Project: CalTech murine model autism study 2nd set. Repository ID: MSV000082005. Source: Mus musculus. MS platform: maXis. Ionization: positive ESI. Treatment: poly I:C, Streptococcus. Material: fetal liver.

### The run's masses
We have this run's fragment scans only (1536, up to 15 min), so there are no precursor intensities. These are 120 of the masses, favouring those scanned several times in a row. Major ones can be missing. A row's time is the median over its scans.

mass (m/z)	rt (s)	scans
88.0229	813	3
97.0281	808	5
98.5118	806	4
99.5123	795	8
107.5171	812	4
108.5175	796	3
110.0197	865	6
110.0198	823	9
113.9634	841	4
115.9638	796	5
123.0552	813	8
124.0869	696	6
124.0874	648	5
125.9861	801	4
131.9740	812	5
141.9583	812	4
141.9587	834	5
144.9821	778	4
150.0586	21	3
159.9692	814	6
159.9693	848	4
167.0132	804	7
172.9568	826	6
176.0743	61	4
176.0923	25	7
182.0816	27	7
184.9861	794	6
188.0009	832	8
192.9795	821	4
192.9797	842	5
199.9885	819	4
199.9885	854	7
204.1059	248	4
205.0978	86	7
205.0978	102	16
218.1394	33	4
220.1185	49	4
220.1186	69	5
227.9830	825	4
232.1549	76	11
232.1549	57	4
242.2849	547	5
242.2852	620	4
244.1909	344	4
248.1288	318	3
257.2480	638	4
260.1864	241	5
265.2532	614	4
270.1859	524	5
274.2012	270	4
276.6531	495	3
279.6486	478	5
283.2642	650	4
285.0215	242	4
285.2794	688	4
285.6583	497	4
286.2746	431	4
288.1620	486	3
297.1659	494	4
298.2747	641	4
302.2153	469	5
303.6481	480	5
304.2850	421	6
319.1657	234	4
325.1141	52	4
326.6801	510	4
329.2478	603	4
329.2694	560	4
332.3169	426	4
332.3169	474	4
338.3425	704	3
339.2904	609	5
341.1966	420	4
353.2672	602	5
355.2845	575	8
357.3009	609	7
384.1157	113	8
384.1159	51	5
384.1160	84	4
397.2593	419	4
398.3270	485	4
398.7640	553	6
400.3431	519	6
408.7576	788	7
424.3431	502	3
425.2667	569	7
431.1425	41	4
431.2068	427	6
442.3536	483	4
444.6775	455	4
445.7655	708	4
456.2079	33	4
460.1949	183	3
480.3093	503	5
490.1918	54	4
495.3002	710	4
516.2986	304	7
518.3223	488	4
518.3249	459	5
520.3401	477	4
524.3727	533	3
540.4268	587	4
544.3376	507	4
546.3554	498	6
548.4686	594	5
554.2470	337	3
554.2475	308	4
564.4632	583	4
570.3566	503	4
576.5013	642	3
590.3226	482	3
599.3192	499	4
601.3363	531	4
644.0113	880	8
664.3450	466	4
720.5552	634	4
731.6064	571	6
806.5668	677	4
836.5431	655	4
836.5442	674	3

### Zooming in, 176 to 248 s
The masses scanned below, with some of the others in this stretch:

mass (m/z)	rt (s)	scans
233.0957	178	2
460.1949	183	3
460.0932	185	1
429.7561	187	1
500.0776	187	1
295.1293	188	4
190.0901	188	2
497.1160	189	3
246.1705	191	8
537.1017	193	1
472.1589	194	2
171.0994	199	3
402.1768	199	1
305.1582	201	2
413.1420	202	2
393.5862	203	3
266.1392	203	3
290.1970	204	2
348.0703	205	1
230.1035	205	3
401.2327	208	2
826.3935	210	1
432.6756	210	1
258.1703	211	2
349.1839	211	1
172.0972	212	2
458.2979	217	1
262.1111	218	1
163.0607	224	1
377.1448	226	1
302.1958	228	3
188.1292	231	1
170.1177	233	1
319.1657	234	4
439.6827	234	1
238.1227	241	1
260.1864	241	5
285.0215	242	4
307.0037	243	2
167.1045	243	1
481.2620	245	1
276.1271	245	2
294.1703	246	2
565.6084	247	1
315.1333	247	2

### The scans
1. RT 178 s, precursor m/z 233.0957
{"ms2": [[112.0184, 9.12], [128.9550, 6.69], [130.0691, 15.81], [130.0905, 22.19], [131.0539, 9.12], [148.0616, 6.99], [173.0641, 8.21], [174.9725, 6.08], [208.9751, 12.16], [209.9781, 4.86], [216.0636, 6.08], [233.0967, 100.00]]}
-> Tentative composition C9H17N2O3S+. This scan alone may not settle the call.

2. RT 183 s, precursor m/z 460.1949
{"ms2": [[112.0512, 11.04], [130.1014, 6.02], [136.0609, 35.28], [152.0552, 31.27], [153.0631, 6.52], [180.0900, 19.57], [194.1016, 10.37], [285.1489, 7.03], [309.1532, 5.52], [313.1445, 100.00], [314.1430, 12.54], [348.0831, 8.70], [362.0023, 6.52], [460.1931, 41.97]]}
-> Tentatively 5-methyltetrahydrofolic acid, CN1c2c(nc(N)[nH]c2=O)NCC1CNc1ccc(C(=O)NC(CCC(=O)O)C(=O)O)cc1 (C20H25N7O6, [M+H]+). Estimated probability 0.56. Likely class: Carboxylic acids and derivatives.
Chance of each structure for C20H25N7O6 [M+H]+:
5-methyltetrahydrofolic acid, CN1c2c(nc(N)[nH]c2=O)NCC1CNc1ccc(C(=O)NC(CCC(=O)O)C(=O)O)cc1 (56%)
Nc1nc2c(c(=O)[nH]1)NC(CCNc1ccc(C(=O)NC(CCC(=O)O)C(=O)O)cc1)CN2 (14%)
CN1c2nc(N)[nH]c(=O)c2NCC1CNc1ccc(C(=O)NC(CCC(=O)O)C(=O)O)cc1 (3%)
something else (27%)
Peak formulas, by exact mass:
460.1931 C20H26N7O6+ precursor
194.1016 C7H16NO5+
180.0900 C9H12N2O2+•
152.0552 C4H10NO5+
112.0512 C4H6N3O+

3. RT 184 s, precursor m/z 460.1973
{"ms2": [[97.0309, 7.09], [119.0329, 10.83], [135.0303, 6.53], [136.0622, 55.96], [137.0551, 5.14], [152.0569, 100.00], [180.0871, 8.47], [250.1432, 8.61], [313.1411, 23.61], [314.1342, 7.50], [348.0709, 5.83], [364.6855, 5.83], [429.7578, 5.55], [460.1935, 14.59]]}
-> Tentatively 5-methyltetrahydrofolic acid, CN1c2c(nc(N)[nH]c2=O)NCC1CNc1ccc(C(=O)NC(CCC(=O)O)C(=O)O)cc1 (C20H25N7O6, [M+H]+). This scan alone may not settle the call. Estimated probability 0.52.
Chance of each structure for C20H25N7O6 [M+H]+:
5-methyltetrahydrofolic acid, CN1c2c(nc(N)[nH]c2=O)NCC1CNc1ccc(C(=O)NC(CCC(=O)O)C(=O)O)cc1 (52%)
Nc1nc2c(c(=O)[nH]1)NC(CCNc1ccc(C(=O)NC(CCC(=O)O)C(=O)O)cc1)CN2 (11%)
CN1c2nc(N)[nH]c(=O)c2NCC1CNc1ccc(C(=O)NC(CCC(=O)O)C(=O)O)cc1 (3%)
something else (34%)
Peak formulas, by exact mass:
460.1935 C20H26N7O6+ precursor
250.1432 C14H20NO3+
152.0569 C5H6N5O+
137.0551 C3H9N2O4+
136.0622 C5H6N5+
135.0303 C5H3N4O+
119.0329 C4H7O4+

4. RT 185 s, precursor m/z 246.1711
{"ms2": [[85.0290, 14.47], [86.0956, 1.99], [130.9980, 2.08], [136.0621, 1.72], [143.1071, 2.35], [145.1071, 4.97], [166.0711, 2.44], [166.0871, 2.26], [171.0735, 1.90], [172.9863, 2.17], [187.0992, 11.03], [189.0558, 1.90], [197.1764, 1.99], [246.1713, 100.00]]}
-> Composition C12H24NO4+; not identified further.

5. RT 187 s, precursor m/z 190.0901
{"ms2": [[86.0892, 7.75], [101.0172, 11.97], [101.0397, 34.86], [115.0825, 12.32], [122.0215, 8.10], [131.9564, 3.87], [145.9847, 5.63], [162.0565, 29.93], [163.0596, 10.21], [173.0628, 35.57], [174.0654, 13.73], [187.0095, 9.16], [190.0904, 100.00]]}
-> Composition C8H16NO2S+; not identified further. This scan alone may not settle the call.

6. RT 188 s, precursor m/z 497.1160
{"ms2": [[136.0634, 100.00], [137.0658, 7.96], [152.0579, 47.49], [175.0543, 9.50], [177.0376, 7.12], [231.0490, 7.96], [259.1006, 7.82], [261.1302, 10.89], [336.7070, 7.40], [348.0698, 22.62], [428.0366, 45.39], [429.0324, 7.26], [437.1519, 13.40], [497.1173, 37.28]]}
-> Tentative composition C18H22N6O9P+. This scan alone may not settle the call. Estimated probability 0.65.
Chance of each structure for C18H21N6O9P [M+H]+:
2-Amino-3-hydroxy-4-methylbenzoyl-AMP, Cc1ccc(C(=O)OP(=O)(O)OCC2OC(n3cnc4c(N)ncnc43)C(O)C2O)c(N)c1O (26%)
Cc1ncc(COP(=O)(O)OC2C(CO)OC(n3cnc4c(N)ncnc43)C2O)c(C=O)c1O (4%)
something else (70%)

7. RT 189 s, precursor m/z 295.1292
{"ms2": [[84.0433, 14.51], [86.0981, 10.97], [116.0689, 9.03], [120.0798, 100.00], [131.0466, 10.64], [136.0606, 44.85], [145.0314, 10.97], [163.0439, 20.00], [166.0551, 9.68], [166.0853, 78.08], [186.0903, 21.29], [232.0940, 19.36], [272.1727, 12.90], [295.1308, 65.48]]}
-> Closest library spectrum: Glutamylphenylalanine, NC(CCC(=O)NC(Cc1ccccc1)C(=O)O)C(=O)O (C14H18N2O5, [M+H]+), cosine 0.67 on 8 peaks; too weak to name it. Formula: undetermined. Precursor loses C5H7NO3 to 166.0853.

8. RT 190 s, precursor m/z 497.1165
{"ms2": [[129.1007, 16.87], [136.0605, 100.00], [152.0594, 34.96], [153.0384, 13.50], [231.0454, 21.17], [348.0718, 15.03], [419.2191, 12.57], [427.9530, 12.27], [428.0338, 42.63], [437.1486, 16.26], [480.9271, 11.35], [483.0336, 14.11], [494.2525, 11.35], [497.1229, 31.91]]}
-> Tentative composition C18H22N6O9P+. This scan alone may not settle the call.

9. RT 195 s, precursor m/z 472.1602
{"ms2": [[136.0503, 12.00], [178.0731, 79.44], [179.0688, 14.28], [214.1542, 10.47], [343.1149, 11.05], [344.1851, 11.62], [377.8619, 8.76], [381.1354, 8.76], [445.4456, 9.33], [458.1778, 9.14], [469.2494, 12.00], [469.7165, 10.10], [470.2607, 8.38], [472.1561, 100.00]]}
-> Likely formula C20H21N7O7 ([M+H]+, ion C20H22N7O7+). This scan alone may not settle the call. Estimated probability 0.78.
Chance of each structure for C20H21N7O7 [M+H]+:
10-Formyldihydrofolate, Nc1nc2c(c(=O)[nH]1)N=C(CN(C=O)c1ccc(C(=O)NC(CCC(=O)O)C(=O)O)cc1)CN2 (34%)
something else (66%)
Peak formulas, by exact mass:
472.1561 C20H22N7O7+ precursor
343.1149 C15H15N6O4+
136.0503 C6H6N3O+

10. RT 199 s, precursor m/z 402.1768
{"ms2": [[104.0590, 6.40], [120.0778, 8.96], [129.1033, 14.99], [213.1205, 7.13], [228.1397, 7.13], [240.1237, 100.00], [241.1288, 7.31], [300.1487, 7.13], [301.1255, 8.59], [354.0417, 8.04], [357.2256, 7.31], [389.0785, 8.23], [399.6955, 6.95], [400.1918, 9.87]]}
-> Likely formula C18H27NO9 ([M+H]+, ion C18H28NO9+). This scan alone may not settle the call. Estimated probability 0.76.
Peak formulas, by exact mass:
301.1255 C14H21O7+
240.1237 C12H18NO4+

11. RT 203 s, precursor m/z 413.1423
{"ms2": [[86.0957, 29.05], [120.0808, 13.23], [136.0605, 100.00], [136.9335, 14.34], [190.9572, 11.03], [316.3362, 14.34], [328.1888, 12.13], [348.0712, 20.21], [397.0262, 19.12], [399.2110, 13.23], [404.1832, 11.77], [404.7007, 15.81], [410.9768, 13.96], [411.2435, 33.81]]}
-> [M+H]+ of C15H20N6O8; a weak lead is N6-Threonylcarbamoyladenosine, CC(O)C(NC(=O)Nc1ncnc2c1ncn2C1OC(CO)C(O)C1O)C(=O)O or something close to it.

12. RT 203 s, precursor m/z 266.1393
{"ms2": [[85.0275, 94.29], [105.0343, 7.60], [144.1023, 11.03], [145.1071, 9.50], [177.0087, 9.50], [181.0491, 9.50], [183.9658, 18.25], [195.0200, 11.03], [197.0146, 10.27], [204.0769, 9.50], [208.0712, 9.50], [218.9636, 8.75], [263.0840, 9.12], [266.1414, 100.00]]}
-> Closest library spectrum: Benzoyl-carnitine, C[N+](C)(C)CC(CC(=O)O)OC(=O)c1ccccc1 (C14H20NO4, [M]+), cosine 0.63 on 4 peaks; too weak to name it. Candidate ion formulas, none certain: C14H20NO4+ 0.55. Under C14H20NO4+: fragments: 181.0491 C9H9O4+, 144.1023 C7H14NO2+, 105.0343 C7H5O+, 85.0275 C4H5O2+.

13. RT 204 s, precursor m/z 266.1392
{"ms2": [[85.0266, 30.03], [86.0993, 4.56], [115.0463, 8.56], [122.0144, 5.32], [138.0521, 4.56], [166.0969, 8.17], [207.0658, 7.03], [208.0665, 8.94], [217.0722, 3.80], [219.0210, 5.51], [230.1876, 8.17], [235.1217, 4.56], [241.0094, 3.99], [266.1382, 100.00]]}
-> Tentative composition C14H20NO4+.

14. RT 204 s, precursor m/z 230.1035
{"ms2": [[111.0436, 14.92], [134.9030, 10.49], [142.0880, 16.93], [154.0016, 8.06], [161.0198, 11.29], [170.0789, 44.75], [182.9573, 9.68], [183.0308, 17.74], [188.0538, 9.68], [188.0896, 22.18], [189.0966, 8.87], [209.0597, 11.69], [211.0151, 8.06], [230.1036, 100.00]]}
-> Tentative composition C10H16NO5+. This scan alone may not settle the call.

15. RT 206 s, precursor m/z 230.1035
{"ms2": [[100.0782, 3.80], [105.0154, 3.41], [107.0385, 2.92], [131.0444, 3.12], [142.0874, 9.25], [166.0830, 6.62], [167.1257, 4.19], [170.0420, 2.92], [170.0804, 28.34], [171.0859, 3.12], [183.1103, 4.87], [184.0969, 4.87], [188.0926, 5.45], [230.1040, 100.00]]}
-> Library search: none. Formula: undetermined. Precursor loses C2H2O to 188.0926, CH2O2 to 184.0969.

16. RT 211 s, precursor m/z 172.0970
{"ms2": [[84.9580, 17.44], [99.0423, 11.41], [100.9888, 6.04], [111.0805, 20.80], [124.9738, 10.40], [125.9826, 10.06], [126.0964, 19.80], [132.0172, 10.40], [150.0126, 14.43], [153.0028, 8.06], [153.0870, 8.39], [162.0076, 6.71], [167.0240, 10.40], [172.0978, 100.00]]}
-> Tentative composition C8H14NO3+.

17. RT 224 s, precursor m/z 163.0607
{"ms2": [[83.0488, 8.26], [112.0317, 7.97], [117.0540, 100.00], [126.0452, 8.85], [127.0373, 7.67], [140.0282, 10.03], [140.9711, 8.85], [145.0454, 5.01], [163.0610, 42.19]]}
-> Composition C6H11O5+; not identified further. Estimated probability 0.99.
Peak formulas, by exact mass:
163.0610 C6H11O5+ precursor
117.0540 C5H9O3+ (CH2O2 lost)
83.0488 C5H7O+ (CH4O4 lost)

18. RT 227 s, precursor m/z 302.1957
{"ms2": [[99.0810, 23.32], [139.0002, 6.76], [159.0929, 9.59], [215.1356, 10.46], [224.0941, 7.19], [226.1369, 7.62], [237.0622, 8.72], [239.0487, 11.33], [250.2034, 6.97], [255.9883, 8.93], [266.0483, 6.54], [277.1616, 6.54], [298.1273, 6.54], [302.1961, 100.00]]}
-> Tentative composition C15H28NO5+. This scan alone may not settle the call.

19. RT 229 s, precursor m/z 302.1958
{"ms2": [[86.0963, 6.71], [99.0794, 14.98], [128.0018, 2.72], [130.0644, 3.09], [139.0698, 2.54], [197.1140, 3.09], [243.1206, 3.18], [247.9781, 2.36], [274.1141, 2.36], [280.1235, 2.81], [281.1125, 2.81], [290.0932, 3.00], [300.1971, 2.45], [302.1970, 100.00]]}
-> Likely formula C15H27NO5 ([M+H]+, ion C15H28NO5+).

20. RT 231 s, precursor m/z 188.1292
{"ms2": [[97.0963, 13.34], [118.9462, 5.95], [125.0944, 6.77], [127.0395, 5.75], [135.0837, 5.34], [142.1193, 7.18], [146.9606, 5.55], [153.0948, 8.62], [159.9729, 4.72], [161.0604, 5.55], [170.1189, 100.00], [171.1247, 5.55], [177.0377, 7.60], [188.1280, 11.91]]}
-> Composition C9H18NO3+; not identified further. This scan alone may not settle the call.

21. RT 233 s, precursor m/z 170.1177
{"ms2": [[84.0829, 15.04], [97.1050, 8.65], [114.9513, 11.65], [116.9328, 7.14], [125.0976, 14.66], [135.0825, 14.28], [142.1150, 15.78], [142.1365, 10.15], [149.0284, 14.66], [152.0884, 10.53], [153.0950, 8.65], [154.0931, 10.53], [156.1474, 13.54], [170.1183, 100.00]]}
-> Tentative composition C9H16NO2+.

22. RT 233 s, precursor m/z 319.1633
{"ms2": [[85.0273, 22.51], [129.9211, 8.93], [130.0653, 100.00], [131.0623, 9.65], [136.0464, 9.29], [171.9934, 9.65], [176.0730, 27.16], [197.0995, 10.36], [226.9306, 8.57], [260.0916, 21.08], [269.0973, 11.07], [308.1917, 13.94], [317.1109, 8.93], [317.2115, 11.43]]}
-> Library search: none. Formula: undetermined. Low-mass fragments fit 130.0653 C9H8N+.

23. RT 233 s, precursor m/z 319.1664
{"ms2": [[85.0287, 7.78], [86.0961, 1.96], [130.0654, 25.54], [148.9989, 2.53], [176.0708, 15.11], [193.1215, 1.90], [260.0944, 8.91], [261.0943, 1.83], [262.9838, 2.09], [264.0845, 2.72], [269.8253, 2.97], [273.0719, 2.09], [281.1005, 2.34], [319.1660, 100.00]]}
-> Tentative composition C17H23N2O4+. Estimated probability 0.55.
Chance of each structure for C17H22N2O4 [M+H]+:
C[N+](C)(C)CC(CC(=O)[O-])OC(=O)Cc1c[nH]c2ccccc12 (27%)
something else (73%)
Peak formulas, by exact mass:
319.1660 C17H23N2O4+ precursor
193.1215 C12H17O2+
176.0708 C10H10NO2+
130.0654 C9H8N+
86.0961 C5H12N+
85.0287 C4H5O2+

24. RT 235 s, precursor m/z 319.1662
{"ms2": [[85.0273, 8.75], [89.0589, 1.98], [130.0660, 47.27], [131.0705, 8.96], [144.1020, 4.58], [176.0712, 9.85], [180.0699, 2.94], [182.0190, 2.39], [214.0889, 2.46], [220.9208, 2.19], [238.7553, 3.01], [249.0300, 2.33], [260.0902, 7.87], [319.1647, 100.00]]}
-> Tentatively C[N+](C)(C)CC(CC(=O)[O-])OC(=O)Cc1c[nH]c2ccccc12 (C17H22N2O4, [M+H]+). Estimated probability 0.60.
Chance of each structure for C17H22N2O4 [M+H]+:
C[N+](C)(C)CC(CC(=O)[O-])OC(=O)Cc1c[nH]c2ccccc12 (60%)
something else (40%)
Peak formulas, by exact mass:
319.1647 C17H23N2O4+ precursor
260.0902 C14H14NO4+ (C3H9N lost)
176.0712 C10H10NO2+
144.1020 C7H14NO2+
130.0660 C9H8N+
85.0273 C4H5O2+

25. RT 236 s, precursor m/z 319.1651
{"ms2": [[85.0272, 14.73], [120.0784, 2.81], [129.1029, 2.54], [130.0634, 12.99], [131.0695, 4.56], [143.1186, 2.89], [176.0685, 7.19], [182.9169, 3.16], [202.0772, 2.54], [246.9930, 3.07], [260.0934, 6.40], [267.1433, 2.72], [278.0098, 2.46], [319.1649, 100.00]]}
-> Tentative composition C17H23N2O4+. This scan alone may not settle the call.

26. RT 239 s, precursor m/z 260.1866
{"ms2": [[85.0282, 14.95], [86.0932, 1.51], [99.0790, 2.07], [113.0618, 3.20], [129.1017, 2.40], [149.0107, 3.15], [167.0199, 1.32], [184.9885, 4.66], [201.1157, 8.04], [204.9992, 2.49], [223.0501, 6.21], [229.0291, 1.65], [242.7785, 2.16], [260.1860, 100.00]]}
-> Composition C13H26NO4+; not identified further.

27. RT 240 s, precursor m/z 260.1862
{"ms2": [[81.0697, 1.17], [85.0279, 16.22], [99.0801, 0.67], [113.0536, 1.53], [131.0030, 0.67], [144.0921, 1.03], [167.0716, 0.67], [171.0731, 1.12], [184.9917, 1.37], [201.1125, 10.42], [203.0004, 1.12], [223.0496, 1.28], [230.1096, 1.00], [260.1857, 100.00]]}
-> Composition C13H26NO4+; not identified further. Estimated probability 0.98.
Peak formulas, by exact mass:
260.1857 C13H26NO4+ precursor
201.1125 C10H17O4+ (C3H9N lost)
99.0801 C6H11O+
85.0279 C4H5O2+
81.0697 C6H9+

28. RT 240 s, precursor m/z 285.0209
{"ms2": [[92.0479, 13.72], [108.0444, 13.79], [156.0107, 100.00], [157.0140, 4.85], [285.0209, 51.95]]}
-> Sulfachloropyridazine, Nc1ccc(S(=O)(=O)Nc2ccc(Cl)nn2)cc1 or a close isomer (C10H9ClN4O2S, [M+H]+). Estimated probability 0.92. Likely class: Benzene and substituted derivatives.
Chance of each structure for C10H9ClN4O2S [M+H]+:
Sulfachloropyridazine, Nc1ccc(S(=O)(=O)Nc2ccc(Cl)nn2)cc1 (44%)
Sulfaclozine, Nc1ccc(S(=O)(=O)Nc2cncc(Cl)n2)cc1 (4%)
something else (52%)
Peak formulas, by exact mass:
285.0209 C10H10ClN4O2S+ precursor
156.0107 C6H6NO2S+
108.0444 C6H6NO+

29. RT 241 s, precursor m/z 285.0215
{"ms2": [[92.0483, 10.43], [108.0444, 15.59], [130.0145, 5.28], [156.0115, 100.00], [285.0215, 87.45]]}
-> Sulfachloropyridazine, Nc1ccc(S(=O)(=O)Nc2ccc(Cl)nn2)cc1 or a close isomer (C10H9ClN4O2S, [M+H]+). Estimated probability 0.95. Likely class: Benzene and substituted derivatives.
Chance of each structure for C10H9ClN4O2S [M+H]+:
Sulfachloropyridazine, Nc1ccc(S(=O)(=O)Nc2ccc(Cl)nn2)cc1 (46%)
Sulfaclozine, Nc1ccc(S(=O)(=O)Nc2cncc(Cl)n2)cc1 (4%)
something else (50%)
Peak formulas, by exact mass:
285.0215 C10H10ClN4O2S+ precursor
156.0115 C6H6NO2S+
108.0444 C6H6NO+
92.0483 C6H6N+

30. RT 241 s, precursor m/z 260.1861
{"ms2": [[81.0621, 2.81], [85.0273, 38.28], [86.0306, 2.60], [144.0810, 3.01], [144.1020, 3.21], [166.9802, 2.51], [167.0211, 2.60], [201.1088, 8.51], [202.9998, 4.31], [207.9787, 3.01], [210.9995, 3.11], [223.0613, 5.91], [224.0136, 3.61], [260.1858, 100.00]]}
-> Composition C13H26NO4+; not identified further. Estimated probability 0.99.
Peak formulas, by exact mass:
260.1858 C13H26NO4+ precursor
144.1020 C7H14NO2+
144.0810 C10H10N+
85.0273 C4H5O2+

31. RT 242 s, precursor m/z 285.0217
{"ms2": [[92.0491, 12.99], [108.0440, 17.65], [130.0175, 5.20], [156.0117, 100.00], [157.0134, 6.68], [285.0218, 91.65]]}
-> Sulfachloropyridazine, Nc1ccc(S(=O)(=O)Nc2ccc(Cl)nn2)cc1 or a close isomer (C10H9ClN4O2S, [M+H]+). Estimated probability 0.95. Likely class: Benzene and substituted derivatives.
Chance of each structure for C10H9ClN4O2S [M+H]+:
Sulfachloropyridazine, Nc1ccc(S(=O)(=O)Nc2ccc(Cl)nn2)cc1 (46%)
Sulfaclozine, Nc1ccc(S(=O)(=O)Nc2cncc(Cl)n2)cc1 (4%)
something else (50%)
Peak formulas, by exact mass:
285.0218 C10H10ClN4O2S+ precursor
156.0117 C6H6NO2S+
108.0440 C6H6NO+
92.0491 C6H6N+

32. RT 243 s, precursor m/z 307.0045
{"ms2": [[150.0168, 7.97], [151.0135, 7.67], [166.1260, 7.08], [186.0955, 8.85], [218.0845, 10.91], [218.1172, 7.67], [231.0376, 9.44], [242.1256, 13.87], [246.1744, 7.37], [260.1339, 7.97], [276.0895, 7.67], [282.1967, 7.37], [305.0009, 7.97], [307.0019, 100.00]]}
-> Elutes with scan 28, and the two masses fit one molecule, C10H9ClN4O2S, as [M+H]+ there and [M+Na]+ here. That would make the ion C10H9ClN4NaO2S+.

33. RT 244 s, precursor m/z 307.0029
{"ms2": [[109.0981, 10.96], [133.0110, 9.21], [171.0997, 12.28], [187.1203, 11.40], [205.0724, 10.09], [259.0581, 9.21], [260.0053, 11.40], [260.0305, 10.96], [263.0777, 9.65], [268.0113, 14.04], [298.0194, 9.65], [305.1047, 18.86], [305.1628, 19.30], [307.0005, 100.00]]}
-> Elutes with scan 28, and the two masses fit one molecule, C10H9ClN4O2S, as [M+H]+ there and [M+Na]+ here. That would make the ion C10H9ClN4NaO2S+.

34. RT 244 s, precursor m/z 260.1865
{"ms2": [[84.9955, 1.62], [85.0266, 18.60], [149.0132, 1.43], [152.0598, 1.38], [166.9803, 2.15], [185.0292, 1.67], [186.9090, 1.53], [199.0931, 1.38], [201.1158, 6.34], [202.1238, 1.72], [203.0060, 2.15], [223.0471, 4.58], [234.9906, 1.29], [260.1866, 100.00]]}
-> Composition C13H26NO4+; not identified further.

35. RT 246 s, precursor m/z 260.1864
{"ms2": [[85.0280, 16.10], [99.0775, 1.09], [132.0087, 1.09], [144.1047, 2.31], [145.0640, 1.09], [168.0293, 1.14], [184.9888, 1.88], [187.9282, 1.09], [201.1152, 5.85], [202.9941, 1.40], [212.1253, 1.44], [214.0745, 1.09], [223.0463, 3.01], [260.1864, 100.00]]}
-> Composition C13H26NO4+; not identified further. Estimated probability 0.97. Likely class: Fatty Acyls.
Peak formulas, by exact mass:
260.1864 C13H26NO4+ precursor
85.0280 C4H5O2+

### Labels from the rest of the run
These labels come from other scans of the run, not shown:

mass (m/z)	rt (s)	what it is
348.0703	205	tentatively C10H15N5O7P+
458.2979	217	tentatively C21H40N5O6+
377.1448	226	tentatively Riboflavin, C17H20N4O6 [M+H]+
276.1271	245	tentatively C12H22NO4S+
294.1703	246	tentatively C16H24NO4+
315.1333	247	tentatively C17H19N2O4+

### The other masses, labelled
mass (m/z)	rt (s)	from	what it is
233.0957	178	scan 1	tentatively C9H17N2O3S+
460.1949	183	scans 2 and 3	tentatively 5-methyltetrahydrofolic acid, C20H25N7O6 [M+H]+
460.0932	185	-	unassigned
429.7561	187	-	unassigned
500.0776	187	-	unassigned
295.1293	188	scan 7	unassigned
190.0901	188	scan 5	probably C8H16NO2S+
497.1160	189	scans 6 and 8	tentatively C18H22N6O9P+
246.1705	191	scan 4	probably C12H24NO4+
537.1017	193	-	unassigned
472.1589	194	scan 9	probably C20H21N7O7 [M+H]+
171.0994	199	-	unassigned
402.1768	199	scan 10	probably C18H27NO9 [M+H]+
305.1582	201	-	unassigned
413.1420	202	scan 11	tentatively N6-Threonylcarbamoyladenosine or an isomer, C15H20N6O8 [M+H]+
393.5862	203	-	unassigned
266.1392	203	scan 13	tentatively C14H20NO4+
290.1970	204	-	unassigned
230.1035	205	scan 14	tentatively C10H16NO5+
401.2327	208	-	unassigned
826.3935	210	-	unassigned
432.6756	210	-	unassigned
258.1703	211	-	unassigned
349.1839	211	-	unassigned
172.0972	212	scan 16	tentatively C8H14NO3+
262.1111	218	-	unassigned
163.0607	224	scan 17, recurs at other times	C6H11O5+ (perhaps background, or a peak's tail)
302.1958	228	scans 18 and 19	probably C15H27NO5 [M+H]+
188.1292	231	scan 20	probably C9H18NO3+
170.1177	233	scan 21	tentatively C9H16NO2+
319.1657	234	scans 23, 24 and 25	tentatively C[N+](C)(C)CC(CC(=O)[O-])OC(=O)Cc1c[nH]c2ccccc12, C17H22N2O4 [M+H]+
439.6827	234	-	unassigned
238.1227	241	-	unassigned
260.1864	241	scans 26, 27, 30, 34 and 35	probably C13H26NO4+
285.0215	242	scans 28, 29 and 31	Sulfachloropyridazine or an isomer, C10H9ClN4O2S [M+H]+, often an added standard
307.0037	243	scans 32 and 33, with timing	probably [M+Na]+ of the molecule that gives 285.0215 (Sulfachloropyridazine or an isomer), often an added standard
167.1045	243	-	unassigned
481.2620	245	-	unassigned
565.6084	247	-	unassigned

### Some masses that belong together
- At 242 s, 2 masses probably come from one molecule, Sulfachloropyridazine or an isomer (C10H9ClN4O2S), often an added standard: 285.0215 [M+H]+ and 307.0037 [M+Na]+.